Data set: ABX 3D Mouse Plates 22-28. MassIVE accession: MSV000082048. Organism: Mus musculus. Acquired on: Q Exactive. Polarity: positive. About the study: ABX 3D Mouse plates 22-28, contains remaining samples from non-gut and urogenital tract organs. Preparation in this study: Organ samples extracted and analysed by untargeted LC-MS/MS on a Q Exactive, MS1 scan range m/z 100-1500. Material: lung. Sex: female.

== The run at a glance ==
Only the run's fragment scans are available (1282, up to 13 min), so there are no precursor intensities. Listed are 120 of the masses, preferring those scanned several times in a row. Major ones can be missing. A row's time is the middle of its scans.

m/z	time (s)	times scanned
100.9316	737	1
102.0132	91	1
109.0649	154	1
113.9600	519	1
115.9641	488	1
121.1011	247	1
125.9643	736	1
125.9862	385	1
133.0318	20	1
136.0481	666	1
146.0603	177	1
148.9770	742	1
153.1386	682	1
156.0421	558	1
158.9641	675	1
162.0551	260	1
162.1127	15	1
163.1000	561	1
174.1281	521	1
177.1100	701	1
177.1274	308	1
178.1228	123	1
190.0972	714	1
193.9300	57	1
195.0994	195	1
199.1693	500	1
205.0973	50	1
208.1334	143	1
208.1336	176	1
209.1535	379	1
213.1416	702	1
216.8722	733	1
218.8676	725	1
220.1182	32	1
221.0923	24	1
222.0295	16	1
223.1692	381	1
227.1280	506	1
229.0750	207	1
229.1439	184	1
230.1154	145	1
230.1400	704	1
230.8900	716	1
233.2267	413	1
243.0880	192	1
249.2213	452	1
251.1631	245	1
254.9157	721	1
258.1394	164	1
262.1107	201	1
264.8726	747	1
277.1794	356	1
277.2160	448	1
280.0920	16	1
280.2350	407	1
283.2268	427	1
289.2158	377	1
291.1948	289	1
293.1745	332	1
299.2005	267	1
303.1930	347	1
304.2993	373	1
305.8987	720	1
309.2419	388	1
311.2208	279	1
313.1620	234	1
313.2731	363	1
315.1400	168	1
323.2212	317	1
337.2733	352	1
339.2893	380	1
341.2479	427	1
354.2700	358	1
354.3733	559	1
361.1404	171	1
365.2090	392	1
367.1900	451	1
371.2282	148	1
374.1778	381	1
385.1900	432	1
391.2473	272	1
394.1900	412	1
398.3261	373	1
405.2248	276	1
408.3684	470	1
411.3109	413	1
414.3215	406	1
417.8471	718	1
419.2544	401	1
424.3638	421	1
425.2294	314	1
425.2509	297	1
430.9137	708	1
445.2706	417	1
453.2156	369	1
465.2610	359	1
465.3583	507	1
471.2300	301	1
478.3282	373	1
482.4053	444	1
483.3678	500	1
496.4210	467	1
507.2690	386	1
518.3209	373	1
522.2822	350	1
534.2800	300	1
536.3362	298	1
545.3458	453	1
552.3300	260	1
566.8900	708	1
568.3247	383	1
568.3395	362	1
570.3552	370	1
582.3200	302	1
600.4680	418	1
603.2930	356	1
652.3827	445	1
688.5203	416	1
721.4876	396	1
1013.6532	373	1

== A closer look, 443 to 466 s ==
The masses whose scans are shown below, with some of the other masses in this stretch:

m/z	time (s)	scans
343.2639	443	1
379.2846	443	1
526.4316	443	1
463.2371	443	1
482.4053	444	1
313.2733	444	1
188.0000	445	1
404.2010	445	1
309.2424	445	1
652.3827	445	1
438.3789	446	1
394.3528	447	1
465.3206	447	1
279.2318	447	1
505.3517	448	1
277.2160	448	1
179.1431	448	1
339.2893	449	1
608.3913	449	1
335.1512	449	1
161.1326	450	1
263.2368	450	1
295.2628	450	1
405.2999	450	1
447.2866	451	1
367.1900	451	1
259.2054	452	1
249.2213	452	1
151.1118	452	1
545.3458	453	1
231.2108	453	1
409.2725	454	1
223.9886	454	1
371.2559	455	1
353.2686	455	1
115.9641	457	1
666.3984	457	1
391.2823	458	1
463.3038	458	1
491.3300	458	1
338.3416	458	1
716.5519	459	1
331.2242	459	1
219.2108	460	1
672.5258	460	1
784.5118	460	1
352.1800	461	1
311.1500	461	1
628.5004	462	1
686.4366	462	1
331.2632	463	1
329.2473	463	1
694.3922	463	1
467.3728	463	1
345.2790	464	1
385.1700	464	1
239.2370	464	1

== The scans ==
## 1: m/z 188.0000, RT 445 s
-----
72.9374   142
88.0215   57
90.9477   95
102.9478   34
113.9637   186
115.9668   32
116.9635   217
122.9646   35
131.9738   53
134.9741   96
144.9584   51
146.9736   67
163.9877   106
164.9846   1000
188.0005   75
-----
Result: Reads as inorganic or metal-containing ion.

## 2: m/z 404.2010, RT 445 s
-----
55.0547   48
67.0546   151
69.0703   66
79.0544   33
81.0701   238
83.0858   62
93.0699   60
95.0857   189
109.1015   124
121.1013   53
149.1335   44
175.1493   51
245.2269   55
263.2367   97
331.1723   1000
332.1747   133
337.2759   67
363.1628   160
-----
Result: Small ions: 121.1013 C9H13+, 109.1015 C8H13+, 95.0857 C7H11+, 93.0699 C7H9+, 83.0858 C6H11+, 81.0701 C6H9+, 69.0703 C5H9+, 67.0546 C5H7+. Formula: undetermined. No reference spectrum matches.

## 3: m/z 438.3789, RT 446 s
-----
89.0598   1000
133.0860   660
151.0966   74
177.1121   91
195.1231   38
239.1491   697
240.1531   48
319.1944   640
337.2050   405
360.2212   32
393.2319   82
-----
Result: Likely formula C23H48O6 ([M+NH4]+, ion C23H52NO6+). Class: Organooxygen compounds.
Ranked candidates for C23H48O6 [M+NH4]+: 2-[2-[2-[2-(2-tridecoxyethoxy)ethoxy]ethoxy]ethoxy]ethanol, CCCCCCCCCCCCCOCCOCCOCCOCCOCCO: 14%; CCCCCCCCCCCC(C)OCCOCCOCCOCCOCCO (in silico): 9%; CCCCCCCC(CCCCC)OCCOCCOCCOCCOCCO: 3%; something else: 74%
Peak assignments: 151.0966 C6H15O4+; 239.1491 C10H23O6+ loss of C13H29N

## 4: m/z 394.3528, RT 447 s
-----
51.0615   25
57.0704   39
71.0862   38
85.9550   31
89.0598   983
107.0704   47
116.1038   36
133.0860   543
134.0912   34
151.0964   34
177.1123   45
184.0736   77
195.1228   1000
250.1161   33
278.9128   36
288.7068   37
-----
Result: Likely formula C21H44O5 ([M+NH4]+, ion C21H48NO5+).
Ranked candidates for C21H44O5 [M+NH4]+: 2-[2-[2-(2-tridecoxyethoxy)ethoxy]ethoxy]ethanol, CCCCCCCCCCCCCOCCOCCOCCOCCO: 13%; 2-[2-[2-(2-tridecan-7-yloxyethoxy)ethoxy]ethoxy]ethanol, CCCCCCC(CCCCCC)OCCOCCOCCOCCO: 6%; CCCCCCCCCCCC(C)OCCOCCOCCOCCO (in silico): 4%; something else: 77%
Peak assignments: 107.0704 C4H11O3+; 195.1228 C8H19O5+ loss of C13H29N

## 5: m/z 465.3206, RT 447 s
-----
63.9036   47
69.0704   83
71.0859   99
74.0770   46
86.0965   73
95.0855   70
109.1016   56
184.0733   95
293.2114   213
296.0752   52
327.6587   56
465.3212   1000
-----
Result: Small ions: 109.1016 C8H13+, 95.0855 C7H11+, 86.0965 C5H12N+, 71.0859 C5H11+, 69.0704 C5H9+. Formula: undetermined. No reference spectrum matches.

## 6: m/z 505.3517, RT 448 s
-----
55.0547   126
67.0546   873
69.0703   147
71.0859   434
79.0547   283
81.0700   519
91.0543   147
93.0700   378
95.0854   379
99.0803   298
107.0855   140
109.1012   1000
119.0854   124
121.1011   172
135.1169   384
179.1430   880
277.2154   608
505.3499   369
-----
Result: Formula C30H48O6 ([M+H]+), rings plus double bonds: 7. No structure assigned.
Peak assignments: 55.0547 C4H7+; 67.0546 C5H7+; 69.0703 C5H9+; 71.0859 C5H11+; 79.0547 C6H7+; 81.0700 C6H9+; 91.0543 C7H7+; 93.0700 C7H9+; 95.0854 C7H11+; 99.0803 C6H11O+; 107.0855 C8H11+; 109.1012 C8H13+; 119.0854 C9H11+; 121.1011 C9H13+; 135.1169 C10H15+; 179.1430 C12H19O+; 277.2154 C18H29O2+; 505.3499 C30H49O6+ (precursor)

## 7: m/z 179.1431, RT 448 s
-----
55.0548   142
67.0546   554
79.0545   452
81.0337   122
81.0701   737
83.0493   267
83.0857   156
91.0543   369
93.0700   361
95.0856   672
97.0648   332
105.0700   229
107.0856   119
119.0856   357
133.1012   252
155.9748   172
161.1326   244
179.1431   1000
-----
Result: Composition C12H19O+; not identified further.
Peak assignments: 55.0548 C4H7+ loss of C8H12O; 67.0546 C5H7+ loss of C7H12O; 79.0545 C6H7+ loss of C6H12O; 81.0337 C5H5O+ loss of C7H14; 81.0701 C6H9+ loss of C6H10O; 83.0493 C5H7O+ loss of C7H12; 83.0857 C6H11+ loss of C6H8O; 91.0543 C7H7+ loss of C5H12O; 93.0700 C7H9+ loss of C5H10O; 95.0856 C7H11+ loss of C5H8O; 97.0648 C6H9O+ loss of C6H10; 105.0700 C8H9+ loss of C4H10O; 107.0856 C8H11+ loss of C4H8O; 119.0856 C9H11+ loss of C3H8O; 133.1012 C10H13+ loss of C2H6O; 161.1326 C12H17+ loss of H2O; 179.1431 C12H19O+ (precursor)

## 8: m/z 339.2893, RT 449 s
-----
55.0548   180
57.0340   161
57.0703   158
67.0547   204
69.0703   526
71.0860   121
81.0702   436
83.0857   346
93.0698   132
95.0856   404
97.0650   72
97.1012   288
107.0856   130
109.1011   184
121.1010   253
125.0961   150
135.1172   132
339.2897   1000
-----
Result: Likely formula C21H40O4 ([M+H-H2O]+, ion C21H39O3+). Class: Glycerolipids.
Peak assignments: 55.0548 C4H7+; 57.0340 C3H5O+; 57.0703 C4H9+; 67.0547 C5H7+; 69.0703 C5H9+; 71.0860 C5H11+; 81.0702 C6H9+; 83.0857 C6H11+; 93.0698 C7H9+; 95.0856 C7H11+; 97.0650 C6H9O+; 97.1012 C7H13+; 107.0856 C8H11+; 109.1011 C8H13+; 121.1010 C9H13+; 125.0961 C8H13O+; 135.1172 C10H15+; 339.2897 C21H39O3+ (precursor)

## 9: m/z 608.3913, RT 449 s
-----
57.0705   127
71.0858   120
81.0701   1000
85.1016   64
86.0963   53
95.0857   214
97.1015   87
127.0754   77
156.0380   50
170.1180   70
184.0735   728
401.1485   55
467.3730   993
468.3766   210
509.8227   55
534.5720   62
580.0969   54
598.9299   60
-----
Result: Composition C30H59NO9P+; not identified further. Class: Glycerophospholipids.
Peak assignments: 57.0705 C4H9+; 71.0858 C5H11+; 81.0701 C6H9+; 85.1016 C6H13+; 86.0963 C5H12N+; 95.0857 C7H11+; 97.1015 C7H13+; 127.0754 C7H11O2+; 170.1180 C9H16NO2+; 184.0735 C5H15NO4P+; 467.3730 C28H51O5+ loss of C2H8NO4P

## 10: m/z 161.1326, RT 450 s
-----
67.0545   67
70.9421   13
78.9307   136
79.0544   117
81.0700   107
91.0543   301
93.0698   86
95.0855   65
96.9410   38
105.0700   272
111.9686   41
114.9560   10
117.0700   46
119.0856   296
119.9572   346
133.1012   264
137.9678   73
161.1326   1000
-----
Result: Composition C12H17+; not identified further.
Ranked candidates for C12H18O [M+H-H2O]+: CC1(C)C2CC=C(C3(O)CC3)C1C2: 5%; 2-ethenyl-6-ethylidenebicyclo[2.2.2]octan-2-ol, C=CC1(O)CC2CCC1C(=CC)C2: 5%; something else: 90%
Peak assignments: 67.0545 C5H7+ loss of C7H10; 79.0544 C6H7+ loss of C6H10; 81.0700 C6H9+ loss of C6H8; 91.0543 C7H7+ loss of C5H10; 93.0698 C7H9+ loss of C5H8; 95.0855 C7H11+ loss of C5H6; 105.0700 C8H9+ loss of C4H8; 117.0700 C9H9+ loss of C3H8; 119.0856 C9H11+ loss of C3H6; 133.1012 C10H13+ loss of C2H4; 161.1326 C12H17+ (precursor)

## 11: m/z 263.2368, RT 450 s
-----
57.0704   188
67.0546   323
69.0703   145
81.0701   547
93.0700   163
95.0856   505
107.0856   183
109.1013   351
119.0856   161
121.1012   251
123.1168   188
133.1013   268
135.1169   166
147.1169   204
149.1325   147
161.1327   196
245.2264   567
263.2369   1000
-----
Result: Composition C18H31O+; not identified further. Class: Fatty Acyls.
Peak assignments: 57.0704 C4H9+; 67.0546 C5H7+ loss of C13H24O; 69.0703 C5H9+ loss of C13H22O; 81.0701 C6H9+ loss of C12H22O; 93.0700 C7H9+ loss of C11H22O; 95.0856 C7H11+ loss of C11H20O; 107.0856 C8H11+ loss of C10H20O; 109.1013 C8H13+ loss of C10H18O; 119.0856 C9H11+ loss of C9H20O; 121.1012 C9H13+ loss of C9H18O; 123.1168 C9H15+ loss of C9H16O; 133.1013 C10H13+ loss of C8H18O; 135.1169 C10H15+ loss of C8H16O; 147.1169 C11H15+ loss of C7H16O; 149.1325 C11H17+ loss of C7H14O; 161.1327 C12H17+ loss of C6H14O; 245.2264 C18H29+ loss of H2O; 263.2369 C18H31O+ (precursor)

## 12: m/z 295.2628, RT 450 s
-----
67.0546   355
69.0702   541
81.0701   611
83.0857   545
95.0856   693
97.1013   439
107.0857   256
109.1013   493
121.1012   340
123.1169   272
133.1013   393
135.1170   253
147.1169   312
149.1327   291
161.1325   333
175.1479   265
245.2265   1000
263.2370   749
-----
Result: A weak lead: FA 18:1;O methyl ester, C19H36O3, [M+H-H2O]+.
Peak assignments: 67.0546 C5H7+; 69.0702 C5H9+; 81.0701 C6H9+; 83.0857 C6H11+; 95.0856 C7H11+; 97.1013 C7H13+ loss of C12H22O2; 107.0857 C8H11+ loss of C11H24O2; 109.1013 C8H13+ loss of C11H22O2; 121.1012 C9H13+ loss of C10H22O2; 123.1169 C9H15+ loss of C10H20O2; 133.1013 C10H13+; 135.1170 C10H15+ loss of C9H20O2; 147.1169 C11H15+; 149.1327 C11H17+ loss of C8H18O2; 161.1325 C12H17+; 245.2265 C18H29+; 263.2370 C18H31O+ loss of CH4O

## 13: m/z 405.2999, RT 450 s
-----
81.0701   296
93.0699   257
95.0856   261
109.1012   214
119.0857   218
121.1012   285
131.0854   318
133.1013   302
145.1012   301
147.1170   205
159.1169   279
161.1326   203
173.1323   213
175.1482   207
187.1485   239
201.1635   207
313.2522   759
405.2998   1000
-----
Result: Composition C25H41O4+; not identified further. Class: Glycerolipids.
Peak assignments: 81.0701 C6H9+; 93.0699 C7H9+; 95.0856 C7H11+; 109.1012 C8H13+; 119.0857 C9H11+; 121.1012 C9H13+; 131.0854 C10H11+; 133.1013 C10H13+; 145.1012 C11H13+; 147.1170 C11H15+; 159.1169 C12H15+; 161.1326 C12H17+; 173.1323 C13H17+; 175.1482 C13H19+; 187.1485 C14H19+; 201.1635 C15H21+; 313.2522 C22H33O+ loss of C3H8O3; 405.2998 C25H41O4+ (precursor)

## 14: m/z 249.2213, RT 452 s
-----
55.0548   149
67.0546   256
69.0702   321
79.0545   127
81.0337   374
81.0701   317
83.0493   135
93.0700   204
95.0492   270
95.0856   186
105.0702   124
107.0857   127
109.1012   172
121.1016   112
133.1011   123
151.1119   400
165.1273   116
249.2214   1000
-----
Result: Composition C17H29O+; not identified further.
Peak assignments: 55.0548 C4H7+ loss of C13H22O; 67.0546 C5H7+ loss of C12H22O; 69.0702 C5H9+ loss of C12H20O; 79.0545 C6H7+ loss of C11H22O; 81.0337 C5H5O+ loss of C12H24; 81.0701 C6H9+ loss of C11H20O; 83.0493 C5H7O+ loss of C12H22; 93.0700 C7H9+ loss of C10H20O; 95.0492 C6H7O+ loss of C11H22; 95.0856 C7H11+ loss of C10H18O; 105.0702 C8H9+ loss of C9H20O; 107.0857 C8H11+ loss of C9H18O; 109.1012 C8H13+ loss of C9H16O; 121.1016 C9H13+ loss of C8H16O; 133.1011 C10H13+ loss of C7H16O; 151.1119 C10H15O+ loss of C7H14; 165.1273 C11H17O+ loss of C6H12; 249.2214 C17H29O+ (precursor)

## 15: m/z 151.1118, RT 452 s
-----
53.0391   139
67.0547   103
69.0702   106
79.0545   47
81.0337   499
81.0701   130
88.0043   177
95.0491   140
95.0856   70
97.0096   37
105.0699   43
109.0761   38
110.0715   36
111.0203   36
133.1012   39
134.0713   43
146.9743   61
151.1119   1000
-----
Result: Composition C10H15O+; not identified further.
Peak assignments: 53.0391 C4H5+ loss of C6H10O; 67.0547 C5H7+ loss of C5H8O; 69.0702 C5H9+ loss of C5H6O; 79.0545 C6H7+ loss of C4H8O; 81.0337 C5H5O+ loss of C5H10; 81.0701 C6H9+ loss of C4H6O; 95.0491 C6H7O+ loss of C4H8; 95.0856 C7H11+ loss of C3H4O; 105.0699 C8H9+ loss of C2H6O; 133.1012 C10H13+ loss of H2O; 151.1119 C10H15O+ (precursor)

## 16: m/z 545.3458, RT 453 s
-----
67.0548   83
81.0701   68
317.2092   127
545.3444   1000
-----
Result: Best ion formula, uncertain: C30H50NaO7+.
Peak assignments: 67.0548 C5H7+; 81.0701 C6H9+; 317.2092 C18H30NaO3+; 545.3444 C30H50NaO7+ (precursor)

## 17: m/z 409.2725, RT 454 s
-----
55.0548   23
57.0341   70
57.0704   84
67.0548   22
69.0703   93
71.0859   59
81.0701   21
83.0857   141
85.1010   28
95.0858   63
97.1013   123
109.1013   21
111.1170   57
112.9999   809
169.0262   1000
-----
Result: Likely formula C20H41O6P ([M+H]+, ion C20H42O6P+).
Ranked candidates for C20H41O6P [M+H]+: CCCCCCCCCCCCCCCC1OCC(COP(=O)(O)OC)O1 (in silico): 19%; something else: 81%
Peak assignments: 57.0341 C3H5O+; 57.0704 C4H9+; 69.0703 C5H9+; 71.0859 C5H11+; 83.0857 C6H11+; 95.0858 C7H11+; 97.1013 C7H13+; 111.1170 C8H15+; 112.9999 CH6O4P+; 169.0262 C4H10O5P+

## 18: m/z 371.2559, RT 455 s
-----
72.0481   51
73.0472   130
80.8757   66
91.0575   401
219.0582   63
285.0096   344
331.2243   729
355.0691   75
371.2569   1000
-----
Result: Best ion formula, uncertain: C22H36NaO3+. This ion alone may not settle the call.

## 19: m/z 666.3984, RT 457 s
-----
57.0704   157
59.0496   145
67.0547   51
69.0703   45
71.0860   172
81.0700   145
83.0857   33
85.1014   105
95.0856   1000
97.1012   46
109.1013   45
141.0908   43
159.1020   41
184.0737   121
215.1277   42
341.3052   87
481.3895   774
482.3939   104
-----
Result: A weak lead: PS 26:1;O, C32H60NO11P, [M+H]+.
Peak assignments: 57.0704 C4H9+; 59.0496 C3H7O+; 67.0547 C5H7+; 69.0703 C5H9+; 71.0860 C5H11+; 81.0700 C6H9+; 85.1014 C6H13+; 95.0856 C7H11+; 97.1012 C7H13+; 109.1013 C8H13+; 141.0908 C8H13O2+; 159.1020 C8H15O3+; 184.0737 C5H15NO4P+; 215.1277 C11H19O4+; 341.3052 C21H41O3+; 481.3895 C29H53O5+ loss of C3H8NO6P

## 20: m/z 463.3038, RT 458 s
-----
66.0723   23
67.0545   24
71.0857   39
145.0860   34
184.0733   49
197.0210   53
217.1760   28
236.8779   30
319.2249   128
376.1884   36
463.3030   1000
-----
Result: Small ions: 145.0860 C7H13O3+, 71.0857 C5H11+, 67.0545 C5H7+. Formula: undetermined. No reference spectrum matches.

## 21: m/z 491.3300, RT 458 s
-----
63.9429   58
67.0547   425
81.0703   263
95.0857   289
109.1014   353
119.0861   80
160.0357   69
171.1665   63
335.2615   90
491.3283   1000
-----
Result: Small ions: 119.0861 C9H11+, 109.1014 C8H13+, 95.0857 C7H11+, 81.0703 C6H9+, 67.0547 C5H7+. Candidate ion formulas, none certain: C28H47N2O3S+ 0.43. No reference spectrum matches.

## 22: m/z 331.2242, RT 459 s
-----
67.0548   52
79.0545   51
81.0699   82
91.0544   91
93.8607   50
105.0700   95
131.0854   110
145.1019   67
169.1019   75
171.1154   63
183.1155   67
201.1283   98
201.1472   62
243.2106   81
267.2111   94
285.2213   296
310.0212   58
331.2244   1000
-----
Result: Composition C19H32NaO3+; not identified further. This ion alone may not settle the call.
Peak assignments: 67.0548 C5H7+; 79.0545 C6H7+; 81.0699 C6H9+; 91.0544 C7H7+; 105.0700 C8H9+; 131.0854 C10H11+; 145.1019 C11H13+; 169.1019 C13H13+; 243.2106 C18H27+; 331.2244 C19H32NaO3+ (precursor)

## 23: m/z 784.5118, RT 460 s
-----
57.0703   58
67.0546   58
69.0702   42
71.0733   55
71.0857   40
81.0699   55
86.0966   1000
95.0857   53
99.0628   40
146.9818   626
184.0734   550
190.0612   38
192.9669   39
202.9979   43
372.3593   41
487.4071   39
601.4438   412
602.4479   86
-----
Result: A weak lead: PC 34:5;O2, C42H74NO10P, [M+H]+. A better scan would help confirm this.
Peak assignments: 57.0703 C4H9+; 67.0546 C5H7+; 69.0702 C5H9+; 71.0857 C5H11+; 81.0699 C6H9+; 86.0966 C5H12N+; 95.0857 C7H11+; 184.0734 C5H15NO4P+; 601.4438 C30H66O9P+ loss of C12H9NO

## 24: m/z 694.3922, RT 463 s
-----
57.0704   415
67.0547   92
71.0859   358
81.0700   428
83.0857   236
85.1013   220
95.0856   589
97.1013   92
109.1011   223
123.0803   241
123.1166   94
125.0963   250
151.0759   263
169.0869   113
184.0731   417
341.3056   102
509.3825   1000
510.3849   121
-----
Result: Small ions: 151.0759 C9H11O2+, 125.0963 C8H13O+, 123.1166 C9H15+, 123.0803 C8H11O+, 109.1011 C8H13+, 97.1013 C7H13+, 95.0856 C7H11+, 85.1013 C6H13+, 83.0857 C6H11+, 81.0700 C6H9+, 71.0859 C5H11+, 67.0547 C5H7+, 57.0704 C4H9+. Candidate ion formulas, none certain: C33H61NO12P+ 0.33. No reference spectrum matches.

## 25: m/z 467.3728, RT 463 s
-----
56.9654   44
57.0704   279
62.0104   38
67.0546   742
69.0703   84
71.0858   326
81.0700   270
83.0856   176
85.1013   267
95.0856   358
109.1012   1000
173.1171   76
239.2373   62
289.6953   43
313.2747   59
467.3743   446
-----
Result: Best ion formula, uncertain: C28H51O5+.
Peak assignments: 57.0704 C4H9+; 67.0546 C5H7+; 69.0703 C5H9+; 71.0858 C5H11+; 81.0700 C6H9+; 83.0856 C6H11+; 85.1013 C6H13+; 95.0856 C7H11+; 109.1012 C8H13+; 173.1171 C9H17O3+; 239.2373 C16H31O+; 313.2747 C19H37O3+ loss of C9H14O2; 467.3743 C28H51O5+ (precursor)

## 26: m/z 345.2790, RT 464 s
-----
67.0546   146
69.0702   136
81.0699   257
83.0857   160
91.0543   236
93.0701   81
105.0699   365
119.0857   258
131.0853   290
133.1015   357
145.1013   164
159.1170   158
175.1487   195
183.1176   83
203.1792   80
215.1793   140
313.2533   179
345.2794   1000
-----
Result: A weak lead: FA 22:4;O methyl ester, C23H38O3, [M+H-H2O]+.
Peak assignments: 67.0546 C5H7+; 69.0702 C5H9+; 81.0699 C6H9+; 83.0857 C6H11+; 91.0543 C7H7+; 93.0701 C7H9+; 105.0699 C8H9+; 119.0857 C9H11+; 131.0853 C10H11+; 133.1015 C10H13+; 145.1013 C11H13+; 159.1170 C12H15+ loss of C11H22O2; 175.1487 C13H19+ loss of C10H18O2; 183.1176 C14H15+; 203.1792 C15H23+ loss of C8H14O2; 215.1793 C16H23+ loss of C7H14O2; 313.2533 C22H33O+ loss of CH4O; 345.2794 C23H37O2+ (precursor)

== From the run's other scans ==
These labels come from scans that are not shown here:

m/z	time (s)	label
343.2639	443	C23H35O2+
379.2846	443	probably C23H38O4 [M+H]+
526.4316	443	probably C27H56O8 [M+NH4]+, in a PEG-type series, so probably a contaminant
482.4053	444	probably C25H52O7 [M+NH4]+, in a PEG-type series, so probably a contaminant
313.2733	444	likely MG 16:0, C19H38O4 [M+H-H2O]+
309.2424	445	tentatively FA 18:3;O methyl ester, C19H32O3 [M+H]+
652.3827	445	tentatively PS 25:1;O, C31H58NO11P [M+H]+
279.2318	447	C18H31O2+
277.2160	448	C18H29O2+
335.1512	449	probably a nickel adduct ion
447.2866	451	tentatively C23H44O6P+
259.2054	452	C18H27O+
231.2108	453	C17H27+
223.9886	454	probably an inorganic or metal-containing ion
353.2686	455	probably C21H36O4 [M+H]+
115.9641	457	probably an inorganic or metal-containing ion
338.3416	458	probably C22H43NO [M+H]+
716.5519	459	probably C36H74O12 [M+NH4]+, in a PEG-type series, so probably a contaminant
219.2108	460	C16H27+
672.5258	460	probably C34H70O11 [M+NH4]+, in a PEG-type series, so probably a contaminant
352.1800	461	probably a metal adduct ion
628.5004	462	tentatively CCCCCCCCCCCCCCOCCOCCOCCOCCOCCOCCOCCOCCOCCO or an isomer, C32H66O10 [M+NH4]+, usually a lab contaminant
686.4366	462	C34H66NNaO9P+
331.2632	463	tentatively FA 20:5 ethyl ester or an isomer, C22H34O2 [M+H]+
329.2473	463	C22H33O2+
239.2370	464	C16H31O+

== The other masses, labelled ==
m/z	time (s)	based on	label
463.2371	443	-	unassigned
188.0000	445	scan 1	probably an inorganic or metal-containing ion
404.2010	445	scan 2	unassigned
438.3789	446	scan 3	probably C23H48O6 [M+NH4]+, in a PEG-type series, so probably a contaminant
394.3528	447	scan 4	probably C21H44O5 [M+NH4]+, in a PEG-type series, so probably a contaminant
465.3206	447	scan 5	unassigned
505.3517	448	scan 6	probably C30H48O6 [M+H]+
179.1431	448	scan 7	C12H19O+
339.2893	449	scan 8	probably C21H40O4 [M+H-H2O]+
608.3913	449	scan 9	C30H59NO9P+
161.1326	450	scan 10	C12H17+
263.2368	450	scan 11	C18H31O+
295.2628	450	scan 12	tentatively FA 18:1;O methyl ester, C19H36O3 [M+H-H2O]+
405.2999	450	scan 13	C25H41O4+
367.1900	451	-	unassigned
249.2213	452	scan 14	C17H29O+
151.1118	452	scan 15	C10H15O+
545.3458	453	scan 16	tentatively C30H50NaO7+
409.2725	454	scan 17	probably C20H41O6P [M+H]+
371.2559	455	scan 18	tentatively C22H36NaO3+
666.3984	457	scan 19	tentatively PS 26:1;O, C32H60NO11P [M+H]+
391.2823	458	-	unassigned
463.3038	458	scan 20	unassigned
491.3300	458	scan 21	unassigned
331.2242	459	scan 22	probably C19H32NaO3+
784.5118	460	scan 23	tentatively PC 34:5;O2, C42H74NO10P [M+H]+
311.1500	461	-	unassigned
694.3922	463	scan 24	unassigned
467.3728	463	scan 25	tentatively C28H51O5+
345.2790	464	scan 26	tentatively FA 22:4;O methyl ester, C23H38O3 [M+H-H2O]+
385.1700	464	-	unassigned